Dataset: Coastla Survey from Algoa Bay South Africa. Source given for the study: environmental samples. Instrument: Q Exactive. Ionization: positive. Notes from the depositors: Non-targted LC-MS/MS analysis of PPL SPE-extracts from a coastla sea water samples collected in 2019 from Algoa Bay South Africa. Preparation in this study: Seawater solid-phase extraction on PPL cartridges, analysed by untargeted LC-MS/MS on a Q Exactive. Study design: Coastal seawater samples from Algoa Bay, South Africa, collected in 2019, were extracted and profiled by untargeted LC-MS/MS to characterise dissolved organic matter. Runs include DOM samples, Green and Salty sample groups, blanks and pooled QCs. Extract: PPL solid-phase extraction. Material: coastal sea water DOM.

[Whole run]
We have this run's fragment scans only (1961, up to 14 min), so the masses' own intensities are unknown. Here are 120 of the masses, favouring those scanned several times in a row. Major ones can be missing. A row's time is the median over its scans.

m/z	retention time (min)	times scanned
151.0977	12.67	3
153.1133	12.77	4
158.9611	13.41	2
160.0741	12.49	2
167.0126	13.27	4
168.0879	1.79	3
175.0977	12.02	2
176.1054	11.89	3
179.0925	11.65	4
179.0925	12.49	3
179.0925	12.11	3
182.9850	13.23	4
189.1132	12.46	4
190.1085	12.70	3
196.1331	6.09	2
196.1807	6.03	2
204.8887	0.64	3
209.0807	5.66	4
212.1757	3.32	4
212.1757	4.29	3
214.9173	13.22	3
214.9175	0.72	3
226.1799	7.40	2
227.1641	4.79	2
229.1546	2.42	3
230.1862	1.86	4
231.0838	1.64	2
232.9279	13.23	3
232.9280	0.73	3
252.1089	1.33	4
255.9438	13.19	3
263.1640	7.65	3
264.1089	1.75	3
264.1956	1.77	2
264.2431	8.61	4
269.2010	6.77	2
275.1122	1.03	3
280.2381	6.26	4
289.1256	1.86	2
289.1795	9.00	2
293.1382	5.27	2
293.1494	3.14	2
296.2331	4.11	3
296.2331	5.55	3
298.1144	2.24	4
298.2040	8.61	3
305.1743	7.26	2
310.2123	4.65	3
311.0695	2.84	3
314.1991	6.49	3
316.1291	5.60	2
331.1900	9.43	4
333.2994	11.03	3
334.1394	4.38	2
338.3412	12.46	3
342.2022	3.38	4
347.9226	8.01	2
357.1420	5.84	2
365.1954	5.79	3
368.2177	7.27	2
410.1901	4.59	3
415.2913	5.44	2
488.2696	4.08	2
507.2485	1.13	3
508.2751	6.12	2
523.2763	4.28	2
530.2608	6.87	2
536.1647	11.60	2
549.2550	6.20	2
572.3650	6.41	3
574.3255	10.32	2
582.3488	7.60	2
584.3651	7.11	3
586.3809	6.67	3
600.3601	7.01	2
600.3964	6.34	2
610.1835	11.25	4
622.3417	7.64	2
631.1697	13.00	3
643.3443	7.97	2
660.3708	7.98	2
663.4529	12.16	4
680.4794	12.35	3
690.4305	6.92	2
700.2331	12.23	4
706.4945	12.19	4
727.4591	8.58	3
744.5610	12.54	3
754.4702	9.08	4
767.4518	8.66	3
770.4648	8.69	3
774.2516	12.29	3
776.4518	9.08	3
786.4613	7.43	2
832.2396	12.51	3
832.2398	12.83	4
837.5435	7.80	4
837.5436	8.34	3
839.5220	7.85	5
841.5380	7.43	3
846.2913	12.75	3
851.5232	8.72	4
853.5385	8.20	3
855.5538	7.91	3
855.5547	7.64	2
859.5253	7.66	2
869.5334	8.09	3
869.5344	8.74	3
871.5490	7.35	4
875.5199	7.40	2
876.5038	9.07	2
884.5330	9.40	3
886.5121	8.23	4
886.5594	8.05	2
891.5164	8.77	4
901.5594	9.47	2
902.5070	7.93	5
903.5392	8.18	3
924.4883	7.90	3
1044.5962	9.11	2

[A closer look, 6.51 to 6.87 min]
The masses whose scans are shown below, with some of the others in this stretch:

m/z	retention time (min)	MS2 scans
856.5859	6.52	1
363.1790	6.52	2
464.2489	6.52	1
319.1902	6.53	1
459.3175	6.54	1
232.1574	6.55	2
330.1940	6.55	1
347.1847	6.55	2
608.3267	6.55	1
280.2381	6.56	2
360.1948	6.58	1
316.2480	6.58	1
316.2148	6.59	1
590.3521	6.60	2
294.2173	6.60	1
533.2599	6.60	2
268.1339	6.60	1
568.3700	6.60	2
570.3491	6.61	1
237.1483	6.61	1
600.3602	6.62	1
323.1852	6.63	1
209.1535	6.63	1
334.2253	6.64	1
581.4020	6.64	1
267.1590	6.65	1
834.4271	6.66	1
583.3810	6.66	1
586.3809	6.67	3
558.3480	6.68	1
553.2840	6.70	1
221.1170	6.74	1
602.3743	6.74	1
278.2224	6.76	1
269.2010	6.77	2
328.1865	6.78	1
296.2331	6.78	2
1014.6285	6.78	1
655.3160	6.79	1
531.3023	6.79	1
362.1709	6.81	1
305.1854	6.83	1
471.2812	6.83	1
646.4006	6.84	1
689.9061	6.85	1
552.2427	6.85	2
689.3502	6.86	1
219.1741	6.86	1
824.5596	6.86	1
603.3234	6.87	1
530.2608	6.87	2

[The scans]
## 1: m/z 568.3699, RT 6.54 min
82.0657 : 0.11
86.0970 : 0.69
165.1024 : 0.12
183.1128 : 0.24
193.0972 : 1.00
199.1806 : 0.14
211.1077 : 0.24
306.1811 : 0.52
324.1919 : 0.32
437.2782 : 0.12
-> Ion formula probably C28H50N5O7+.
Peak assignments:
82.0657: C5H8N+
86.0970: C5H12N+
165.1024: C9H13N2O+
183.1128: C9H15N2O2+
193.0972: C10H13N2O2+
199.1806: C11H23N2O+
211.1077: C10H15N2O3+
306.1811: C16H24N3O3+
324.1919: C16H26N3O4+

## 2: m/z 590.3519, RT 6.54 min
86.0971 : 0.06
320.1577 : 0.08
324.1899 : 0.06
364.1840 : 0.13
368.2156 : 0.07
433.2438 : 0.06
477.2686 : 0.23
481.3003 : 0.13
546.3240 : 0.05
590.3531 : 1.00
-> Likely formula C28H49N5O7 ([M+Na]+, ion C28H49N5NaO7+).
Peak assignments:
86.0971: C5H12N+
320.1577: C11H22N5O6+
324.1899: C14H27N3NaO4+
433.2438: C20H34N4NaO5+
477.2686: C22H38N4NaO6+
481.3003: C22H42N4NaO6+
590.3531: C28H49N5NaO7+ precursor

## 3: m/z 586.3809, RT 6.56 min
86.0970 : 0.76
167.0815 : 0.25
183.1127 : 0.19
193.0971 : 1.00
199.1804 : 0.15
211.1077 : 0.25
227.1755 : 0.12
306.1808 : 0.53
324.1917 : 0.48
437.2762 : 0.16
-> Likely formula C28H51N5O8 ([M+H]+, ion C28H52N5O8+).
Peak assignments:
86.0970: C5H12N+
167.0815: C8H11N2O2+
183.1127: C9H15N2O2+
193.0971: C10H13N2O2+
199.1804: C11H23N2O+
211.1077: C10H15N2O3+
227.1755: C12H23N2O2+
306.1808: C16H24N3O3+
324.1917: C16H26N3O4+
437.2762: C22H37N4O5+

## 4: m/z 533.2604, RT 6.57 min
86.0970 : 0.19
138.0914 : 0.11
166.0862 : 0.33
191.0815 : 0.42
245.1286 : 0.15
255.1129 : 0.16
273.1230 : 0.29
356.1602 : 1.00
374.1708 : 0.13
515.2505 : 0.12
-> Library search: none. Candidate ion formulas, none certain: C26H37N4O8+ 0.37. Neutral losses: H2O to 515.2505. By mass alone: 138.0914 C8H12NO+, 86.0970 C5H12N+.

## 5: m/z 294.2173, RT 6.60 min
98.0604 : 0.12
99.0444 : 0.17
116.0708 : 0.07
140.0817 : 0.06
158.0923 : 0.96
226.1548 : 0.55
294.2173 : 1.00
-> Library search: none. Candidate ion formulas, none certain: C16H28N3O2+ 0.86. If right, neutral C16H27N3O2, [M+H]+. If C16H28N3O2+: peaks explained: 226.1548 C11H20N3O2+, 158.0923 C6H12N3O2+, 140.0817 C6H10N3O+, 116.0708 C5H10NO2+, 99.0444 C5H7O2+, 98.0604 C5H8NO+. Neutral losses: C5H8 to 226.1548.

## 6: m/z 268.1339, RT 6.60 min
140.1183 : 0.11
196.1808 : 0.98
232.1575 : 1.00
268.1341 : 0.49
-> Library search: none. No confident formula. Neutral losses: HCl to 232.1575. By mass alone: 140.1183 C7H14N3+.

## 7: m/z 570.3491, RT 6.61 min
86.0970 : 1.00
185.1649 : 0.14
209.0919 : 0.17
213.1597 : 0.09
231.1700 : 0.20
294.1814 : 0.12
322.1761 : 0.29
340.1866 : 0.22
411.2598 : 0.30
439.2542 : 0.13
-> Likely formula C27H47N5O8 ([M+H]+, ion C27H48N5O8+). Likely class: Carboxylic acids and derivatives.
Peak assignments:
86.0970: C5H12N+
185.1649: C10H21N2O+
209.0919: C10H13N2O3+
213.1597: C11H21N2O2+
231.1700: C11H23N2O3+
294.1814: C15H24N3O3+
322.1761: C16H24N3O4+
340.1866: C16H26N3O5+
411.2598: C20H35N4O5+

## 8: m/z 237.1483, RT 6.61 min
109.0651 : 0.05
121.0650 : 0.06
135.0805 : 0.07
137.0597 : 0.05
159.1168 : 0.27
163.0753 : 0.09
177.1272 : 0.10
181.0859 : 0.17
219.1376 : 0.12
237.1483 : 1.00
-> Likely formula C14H20O3 ([M+H]+, ion C14H21O3+).
Peak assignments:
109.0651: C7H9O+
121.0650: C8H9O+
135.0805: C9H11O+
137.0597: C8H9O2+
159.1168: C12H15+ (loss of C2H6O3)
163.0753: C10H11O2+ (loss of C4H10O)
177.1272: C12H17O+ (loss of C2H4O2)
181.0859: C10H13O3+ (loss of C4H8)
219.1376: C14H19O2+ (loss of H2O)
237.1483: C14H21O3+ precursor

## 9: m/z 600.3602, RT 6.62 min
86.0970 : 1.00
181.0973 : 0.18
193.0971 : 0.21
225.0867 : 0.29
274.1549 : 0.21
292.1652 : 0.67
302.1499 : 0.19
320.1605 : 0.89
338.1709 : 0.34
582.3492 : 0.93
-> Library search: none. No confident formula. By mass alone: 86.0970 C5H12N+.

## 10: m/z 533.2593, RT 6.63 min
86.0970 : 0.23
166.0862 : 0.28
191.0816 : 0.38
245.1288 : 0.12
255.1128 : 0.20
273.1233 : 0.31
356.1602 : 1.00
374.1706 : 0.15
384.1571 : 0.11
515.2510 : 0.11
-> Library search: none. Candidate ion formulas, none certain: C26H37N4O8+ 0.10. Neutral losses: H2O to 515.2510. By mass alone: 86.0970 C5H12N+.

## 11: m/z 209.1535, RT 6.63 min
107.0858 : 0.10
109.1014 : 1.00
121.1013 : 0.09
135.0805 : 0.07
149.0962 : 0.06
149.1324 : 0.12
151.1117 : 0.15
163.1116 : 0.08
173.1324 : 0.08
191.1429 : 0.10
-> Composition C13H21O2+; not identified further.
Peak assignments:
107.0858: C8H11+
109.1014: C8H13+
121.1013: C9H13+ (loss of C4H8O2)
135.0805: C9H11O+ (loss of C4H10O)
149.0962: C10H13O+ (loss of C3H8O)
149.1324: C11H17+ (loss of C2H4O2)
151.1117: C10H15O+ (loss of C3H6O)
163.1116: C11H15O+ (loss of C2H6O)
173.1324: C13H17+ (loss of 2 H2O)
191.1429: C13H19O+ (loss of H2O)

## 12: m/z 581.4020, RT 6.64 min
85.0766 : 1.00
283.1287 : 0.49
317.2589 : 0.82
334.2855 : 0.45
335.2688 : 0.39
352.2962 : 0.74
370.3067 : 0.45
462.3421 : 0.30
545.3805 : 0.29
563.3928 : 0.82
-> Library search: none. Candidate ion formulas, none certain: C29H53N6O6+ 0.47. Neutral losses: H2O to 563.3928. By mass alone: 85.0766 C4H9N2+.

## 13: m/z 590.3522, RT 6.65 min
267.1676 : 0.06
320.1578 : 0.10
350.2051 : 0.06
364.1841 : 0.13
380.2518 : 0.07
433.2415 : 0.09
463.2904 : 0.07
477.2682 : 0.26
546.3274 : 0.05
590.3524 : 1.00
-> Likely formula C28H49N5O7 ([M+Na]+, ion C28H49N5NaO7+).
Peak assignments:
463.2904: C22H40N4NaO5+
477.2682: C22H38N4NaO6+
546.3274: C26H45N5NaO6+ (loss of C2H4O)
590.3524: C28H49N5NaO7+ precursor

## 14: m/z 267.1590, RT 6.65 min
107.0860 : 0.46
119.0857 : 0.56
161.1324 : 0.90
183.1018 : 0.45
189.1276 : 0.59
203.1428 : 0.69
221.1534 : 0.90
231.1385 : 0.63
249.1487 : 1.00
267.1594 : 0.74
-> Composition C15H23O4+; not identified further. Likely class: Prenol lipids.
Peak assignments:
107.0860: C8H11+
119.0857: C9H11+
161.1324: C12H17+
183.1018: C10H15O3+ (loss of C5H8O)
189.1276: C13H17O+ (loss of C2H6O3)
203.1428: C14H19O+ (loss of CH2O2 + H2O)
221.1534: C14H21O2+ (loss of CH2O2)
231.1385: C15H19O2+ (loss of 2 H2O)
249.1487: C15H21O3+ (loss of H2O)
267.1594: C15H23O4+ precursor

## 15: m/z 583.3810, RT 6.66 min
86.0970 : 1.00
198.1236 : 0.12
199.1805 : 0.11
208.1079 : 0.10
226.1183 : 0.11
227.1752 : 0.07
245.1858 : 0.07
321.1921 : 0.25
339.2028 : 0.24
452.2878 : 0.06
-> Ion formula probably C28H51N6O7+.
Peak assignments:
86.0970: C5H12N+
198.1236: C9H16N3O2+
199.1805: C11H23N2O+
208.1079: C10H14N3O2+
226.1183: C10H16N3O3+
227.1752: C12H23N2O2+
245.1858: C12H25N2O3+
339.2028: C16H27N4O4+
452.2878: C22H38N5O5+

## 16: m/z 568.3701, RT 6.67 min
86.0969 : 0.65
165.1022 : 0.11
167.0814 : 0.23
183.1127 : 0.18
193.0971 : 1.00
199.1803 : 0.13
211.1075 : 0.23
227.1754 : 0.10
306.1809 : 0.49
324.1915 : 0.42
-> Comes out with scan 2, and together they fit one molecule, C28H49N5O7, as [M+Na]+ there and [M+H]+ here. So this ion is probably C28H50N5O7+.
Peak assignments:
86.0969: C5H12N+
165.1022: C9H13N2O+
167.0814: C8H11N2O2+
183.1127: C9H15N2O2+
193.0971: C10H13N2O2+
199.1803: C11H23N2O+
211.1075: C10H15N2O3+
227.1754: C12H23N2O2+
306.1809: C16H24N3O3+
324.1915: C16H26N3O4+

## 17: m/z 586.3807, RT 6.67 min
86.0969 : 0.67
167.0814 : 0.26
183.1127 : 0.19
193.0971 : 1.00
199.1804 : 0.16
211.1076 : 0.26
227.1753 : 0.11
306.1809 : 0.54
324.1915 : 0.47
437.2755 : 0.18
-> Likely formula C28H51N5O8 ([M+H]+, ion C28H52N5O8+).
Peak assignments:
86.0969: C5H12N+
167.0814: C8H11N2O2+
183.1127: C9H15N2O2+
193.0971: C10H13N2O2+
199.1804: C11H23N2O+
211.1076: C10H15N2O3+
227.1753: C12H23N2O2+
306.1809: C16H24N3O3+
324.1915: C16H26N3O4+
437.2755: C22H37N4O5+

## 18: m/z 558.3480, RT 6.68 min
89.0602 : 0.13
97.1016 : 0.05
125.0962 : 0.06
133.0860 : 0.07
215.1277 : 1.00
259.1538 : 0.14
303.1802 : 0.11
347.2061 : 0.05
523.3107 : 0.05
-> Likely formula C25H48O12 ([M+NH4]+, ion C25H52NO12+).
Peak assignments:
89.0602: C4H9O2+
97.1016: C7H13+
125.0962: C8H13O+
133.0860: C6H13O3+
215.1277: C11H19O4+
259.1538: C13H23O5+
303.1802: C15H27O6+
523.3107: C25H47O11+ (loss of H2O + NH3)
Possible structures for C25H48O12 [M+NH4]+ (probability):
0.13 O=C(O)CCCCCCCC(=O)OCCOCCOCCOCCOCCOCCOCCOCCO (in silico)
0.09 O=C(CCCCCCCC(=O)OCCOCCOCCOCCO)OCCOCCOCCOCCO (in silico)
0.78 other

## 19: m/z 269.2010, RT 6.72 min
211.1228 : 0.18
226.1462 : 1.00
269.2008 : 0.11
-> Likely formula C18H24N2 ([M+H]+, ion C18H25N2+).
Peak assignments:
211.1228: C14H15N2+ (loss of C4H10)
226.1462: C15H18N2+•
269.2008: C18H25N2+ precursor
Possible structures for C18H24N2 [M+H]+ (probability):
0.22 4-N-phenyl-1-N,4-N-di(propan-2-yl)benzene-1,4-diamine, CC(C)Nc1ccc(N(c2ccccc2)C(C)C)cc1
0.03 N-propan-2-yl-4-[4-(propan-2-ylamino)phenyl]aniline, CC(C)Nc1ccc(-c2ccc(NC(C)C)cc2)cc1
0.75 other

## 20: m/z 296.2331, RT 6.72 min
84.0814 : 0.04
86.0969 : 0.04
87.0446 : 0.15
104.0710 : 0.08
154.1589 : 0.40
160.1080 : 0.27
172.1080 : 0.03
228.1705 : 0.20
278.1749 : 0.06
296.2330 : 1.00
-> Ion formula probably C16H30N3O2+.
Peak assignments:
84.0814: C5H10N+
86.0969: C5H12N+
87.0446: C4H7O2+
104.0710: C4H10NO2+
154.1589: C10H20N+
160.1080: C6H14N3O2+
172.1080: C7H14N3O2+
228.1705: C11H22N3O2+ (loss of C5H8)
296.2330: C16H30N3O2+ precursor

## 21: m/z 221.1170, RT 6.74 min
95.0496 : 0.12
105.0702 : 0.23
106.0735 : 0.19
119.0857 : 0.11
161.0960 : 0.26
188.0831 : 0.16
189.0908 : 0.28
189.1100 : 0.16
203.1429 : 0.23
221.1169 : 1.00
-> Composition C13H17O3+; not identified further.
Peak assignments:
95.0496: C6H7O+
105.0702: C8H9+
119.0857: C9H11+
161.0960: C11H13O+ (loss of C2H4O2)
188.0831: C12H12O2+•
189.0908: C12H13O2+ (loss of CH4O)
221.1169: C13H17O3+ precursor

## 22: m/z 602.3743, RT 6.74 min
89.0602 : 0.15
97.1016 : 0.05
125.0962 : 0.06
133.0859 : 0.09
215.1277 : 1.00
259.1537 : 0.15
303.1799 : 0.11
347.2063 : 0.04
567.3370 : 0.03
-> Likely formula C27H52O13 ([M+NH4]+, ion C27H56NO13+).
Peak assignments:
89.0602: C4H9O2+
97.1016: C7H13+
125.0962: C8H13O+
133.0859: C6H13O3+
215.1277: C11H19O4+
259.1537: C13H23O5+
303.1799: C15H27O6+
Possible structures for C27H52O13 [M+NH4]+ (probability):
0.15 O=C(O)CCCCCCCC(=O)OCCOCCOCCOCCOCCOCCOCCOCCOCCO (in silico)
0.07 O=C(CCCCCCCC(=O)OCCOCCOCCOCCOCCO)OCCOCCOCCOCCO (in silico)
0.78 other

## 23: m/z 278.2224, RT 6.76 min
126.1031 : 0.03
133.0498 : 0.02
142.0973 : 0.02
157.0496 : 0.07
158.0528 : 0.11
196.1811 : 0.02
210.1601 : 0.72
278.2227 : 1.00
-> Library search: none. Candidate ion formulas, none certain: C16H28N3O+ 0.40. Neutral losses: C5H8 to 210.1601.

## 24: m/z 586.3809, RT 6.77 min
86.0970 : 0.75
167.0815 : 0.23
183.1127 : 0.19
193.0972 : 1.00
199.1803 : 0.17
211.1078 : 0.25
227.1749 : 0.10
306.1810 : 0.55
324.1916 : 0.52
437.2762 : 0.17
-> Likely formula C28H51N5O8 ([M+H]+, ion C28H52N5O8+).
Peak assignments:
86.0970: C5H12N+
167.0815: C8H11N2O2+
183.1127: C9H15N2O2+
193.0972: C10H13N2O2+
199.1803: C11H23N2O+
211.1078: C10H15N2O3+
306.1810: C16H24N3O3+
324.1916: C16H26N3O4+
437.2762: C22H37N4O5+

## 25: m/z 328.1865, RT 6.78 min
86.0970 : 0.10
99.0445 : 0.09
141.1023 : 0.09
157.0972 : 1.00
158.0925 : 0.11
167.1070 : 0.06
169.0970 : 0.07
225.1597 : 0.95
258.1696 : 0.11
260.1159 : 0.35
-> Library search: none. Candidate ion formulas, none certain: C15H26N3O5+ 0.64. If right, neutral C15H25N3O5, [M+H]+. If C15H26N3O5+: peaks explained: 225.1597 C12H21N2O2+, 169.0970 C8H13N2O2+, 167.1070 C10H15O2+, 158.0925 C6H12N3O2+, 157.0972 C7H13N2O2+, 141.1023 C7H13N2O+, 99.0445 C5H7O2+, 86.0970 C5H12N+.

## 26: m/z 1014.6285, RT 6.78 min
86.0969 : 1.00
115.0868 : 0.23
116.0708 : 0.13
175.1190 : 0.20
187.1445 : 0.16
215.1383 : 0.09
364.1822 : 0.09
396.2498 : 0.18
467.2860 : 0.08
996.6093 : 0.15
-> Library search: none. No confident formula. By mass alone: 116.0708 C5H10NO2+, 115.0868 C5H11N2O+, 86.0969 C5H12N+.

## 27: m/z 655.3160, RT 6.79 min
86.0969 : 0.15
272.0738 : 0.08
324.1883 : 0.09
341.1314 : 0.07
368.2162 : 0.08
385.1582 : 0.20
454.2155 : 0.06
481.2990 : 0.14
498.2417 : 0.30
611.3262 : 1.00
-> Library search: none. No confident formula. By mass alone: 86.0969 C5H12N+.

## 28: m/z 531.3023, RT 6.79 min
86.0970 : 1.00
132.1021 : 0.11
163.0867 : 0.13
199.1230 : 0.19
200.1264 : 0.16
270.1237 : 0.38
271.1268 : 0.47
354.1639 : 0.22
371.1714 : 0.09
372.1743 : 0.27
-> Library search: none. No confident formula. By mass alone: 132.1021 C6H14NO2+, 86.0970 C5H12N+.

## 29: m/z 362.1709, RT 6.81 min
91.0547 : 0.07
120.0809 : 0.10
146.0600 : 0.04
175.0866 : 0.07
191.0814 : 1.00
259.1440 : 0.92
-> C18H24N3O5+ fits the precursor's mass; [M+H]+ of C18H23N3O5. Structure not assigned.
Peak assignments:
91.0547: C7H7+
120.0809: C8H10N+
146.0600: C9H8NO+
175.0866: C10H11N2O+
191.0814: C10H11N2O2+
259.1440: C15H19N2O2+

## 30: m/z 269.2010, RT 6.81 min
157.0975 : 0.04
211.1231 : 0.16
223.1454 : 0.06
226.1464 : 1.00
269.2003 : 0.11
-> Likely formula C18H24N2 ([M+H]+, ion C18H25N2+).
Peak assignments:
211.1231: C14H15N2+ (loss of C4H10)
226.1464: C15H18N2+•
269.2003: C18H25N2+ precursor
Possible structures for C18H24N2 [M+H]+ (probability):
0.22 4-N-phenyl-1-N,4-N-di(propan-2-yl)benzene-1,4-diamine, CC(C)Nc1ccc(N(c2ccccc2)C(C)C)cc1
0.03 N-propan-2-yl-4-[4-(propan-2-ylamino)phenyl]aniline, CC(C)Nc1ccc(-c2ccc(NC(C)C)cc2)cc1
0.75 other

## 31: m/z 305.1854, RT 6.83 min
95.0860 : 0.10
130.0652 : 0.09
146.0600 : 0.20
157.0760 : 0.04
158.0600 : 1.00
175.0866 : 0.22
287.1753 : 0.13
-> Likely formula C17H24N2O3 ([M+H]+, ion C17H25N2O3+).
Peak assignments:
95.0860: C7H11+
130.0652: C9H8N+
146.0600: C9H8NO+
158.0600: C10H8NO+
175.0866: C10H11N2O+
287.1753: C17H23N2O2+ (loss of H2O)

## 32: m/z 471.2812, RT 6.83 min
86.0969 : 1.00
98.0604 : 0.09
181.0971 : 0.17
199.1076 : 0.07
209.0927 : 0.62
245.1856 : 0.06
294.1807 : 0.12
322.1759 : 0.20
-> Ion formula probably C22H39N4O7+.
Peak assignments:
86.0969: C5H12N+
98.0604: C5H8NO+
181.0971: C9H13N2O2+
199.1076: C9H15N2O3+
209.0927: C10H13N2O3+
245.1856: C12H25N2O3+
322.1759: C16H24N3O4+

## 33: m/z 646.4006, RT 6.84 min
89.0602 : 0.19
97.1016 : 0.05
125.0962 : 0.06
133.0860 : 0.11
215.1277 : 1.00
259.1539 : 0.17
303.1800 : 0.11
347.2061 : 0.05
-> Likely formula C29H56O14 ([M+NH4]+, ion C29H60NO14+).
Peak assignments:
89.0602: C4H9O2+
97.1016: C7H13+
125.0962: C8H13O+
133.0860: C6H13O3+
215.1277: C11H19O4+
259.1539: C13H23O5+
303.1800: C15H27O6+
347.2061: C17H31O7+
Possible structures for C29H56O14 [M+NH4]+ (probability):
0.16 O=C(O)CCCCCCCC(=O)OCCOCCOCCOCCOCCOCCOCCOCCOCCOCCO (in silico)
0.84 other

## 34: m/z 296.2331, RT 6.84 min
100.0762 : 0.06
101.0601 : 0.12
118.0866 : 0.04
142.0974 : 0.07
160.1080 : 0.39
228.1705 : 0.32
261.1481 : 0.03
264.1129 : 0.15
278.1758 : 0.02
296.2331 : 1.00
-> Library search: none. No confident formula. Neutral losses: C5H8 to 228.1705. By mass alone: 160.1080 C6H14N3O2+, 142.0974 C6H12N3O+, 118.0866 C5H12NO2+, 101.0601 C5H9O2+, 100.0762 C5H10NO+.

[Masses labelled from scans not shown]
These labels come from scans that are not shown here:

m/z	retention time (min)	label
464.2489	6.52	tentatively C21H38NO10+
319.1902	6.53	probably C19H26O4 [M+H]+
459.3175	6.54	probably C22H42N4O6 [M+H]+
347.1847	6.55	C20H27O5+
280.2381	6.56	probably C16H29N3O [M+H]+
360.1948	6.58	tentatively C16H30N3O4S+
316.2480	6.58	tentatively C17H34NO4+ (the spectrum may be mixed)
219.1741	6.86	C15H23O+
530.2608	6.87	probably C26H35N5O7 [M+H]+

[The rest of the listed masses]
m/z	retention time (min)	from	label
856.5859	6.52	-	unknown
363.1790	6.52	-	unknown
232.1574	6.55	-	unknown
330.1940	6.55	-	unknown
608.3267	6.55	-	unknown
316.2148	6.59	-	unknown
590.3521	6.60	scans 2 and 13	probably C28H49N5O7 [M+Na]+
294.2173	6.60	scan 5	unknown
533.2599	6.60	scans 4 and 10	unknown
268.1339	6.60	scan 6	unknown
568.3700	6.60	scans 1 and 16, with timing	probably [M+H-H2O]+ of the molecule that gives 586.3809 (C28H51N5O8)
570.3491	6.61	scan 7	probably C27H47N5O8 [M+H]+
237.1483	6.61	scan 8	probably C14H20O3 [M+H]+
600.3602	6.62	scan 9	unknown
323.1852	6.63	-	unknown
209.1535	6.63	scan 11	C13H21O2+
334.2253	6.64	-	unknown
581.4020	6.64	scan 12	unknown
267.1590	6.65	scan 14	C15H23O4+
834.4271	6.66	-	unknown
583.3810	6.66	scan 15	tentatively C28H51N6O7+
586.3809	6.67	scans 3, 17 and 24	probably C28H51N5O8 [M+H]+
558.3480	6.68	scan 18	probably C25H48O12 [M+NH4]+
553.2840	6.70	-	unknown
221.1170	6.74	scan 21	C13H17O3+
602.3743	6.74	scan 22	probably C27H52O13 [M+NH4]+
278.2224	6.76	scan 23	unknown
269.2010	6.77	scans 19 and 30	probably C18H24N2 [M+H]+
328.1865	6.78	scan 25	unknown
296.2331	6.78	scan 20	tentatively C16H30N3O2+
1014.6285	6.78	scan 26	unknown
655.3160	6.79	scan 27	unknown
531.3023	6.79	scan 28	unknown
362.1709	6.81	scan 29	probably C18H23N3O5 [M+H]+
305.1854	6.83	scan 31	probably C17H24N2O3 [M+H]+
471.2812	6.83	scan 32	tentatively C22H39N4O7+
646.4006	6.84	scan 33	probably C29H56O14 [M+NH4]+
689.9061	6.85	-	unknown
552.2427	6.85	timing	probably [M+Na]+ of the molecule that gives 530.2608 (C26H35N5O7)
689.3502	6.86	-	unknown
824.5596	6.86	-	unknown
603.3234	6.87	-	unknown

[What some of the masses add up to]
- At 6.67 min, 2 masses probably come from one molecule, C28H51N5O8: 586.3809 [M+H]+ and 568.3700 [M+H-H2O]+.
- At 6.87 min, 2 masses probably come from one molecule, C26H35N5O7: 530.2608 [M+H]+ and 552.2427 [M+Na]+.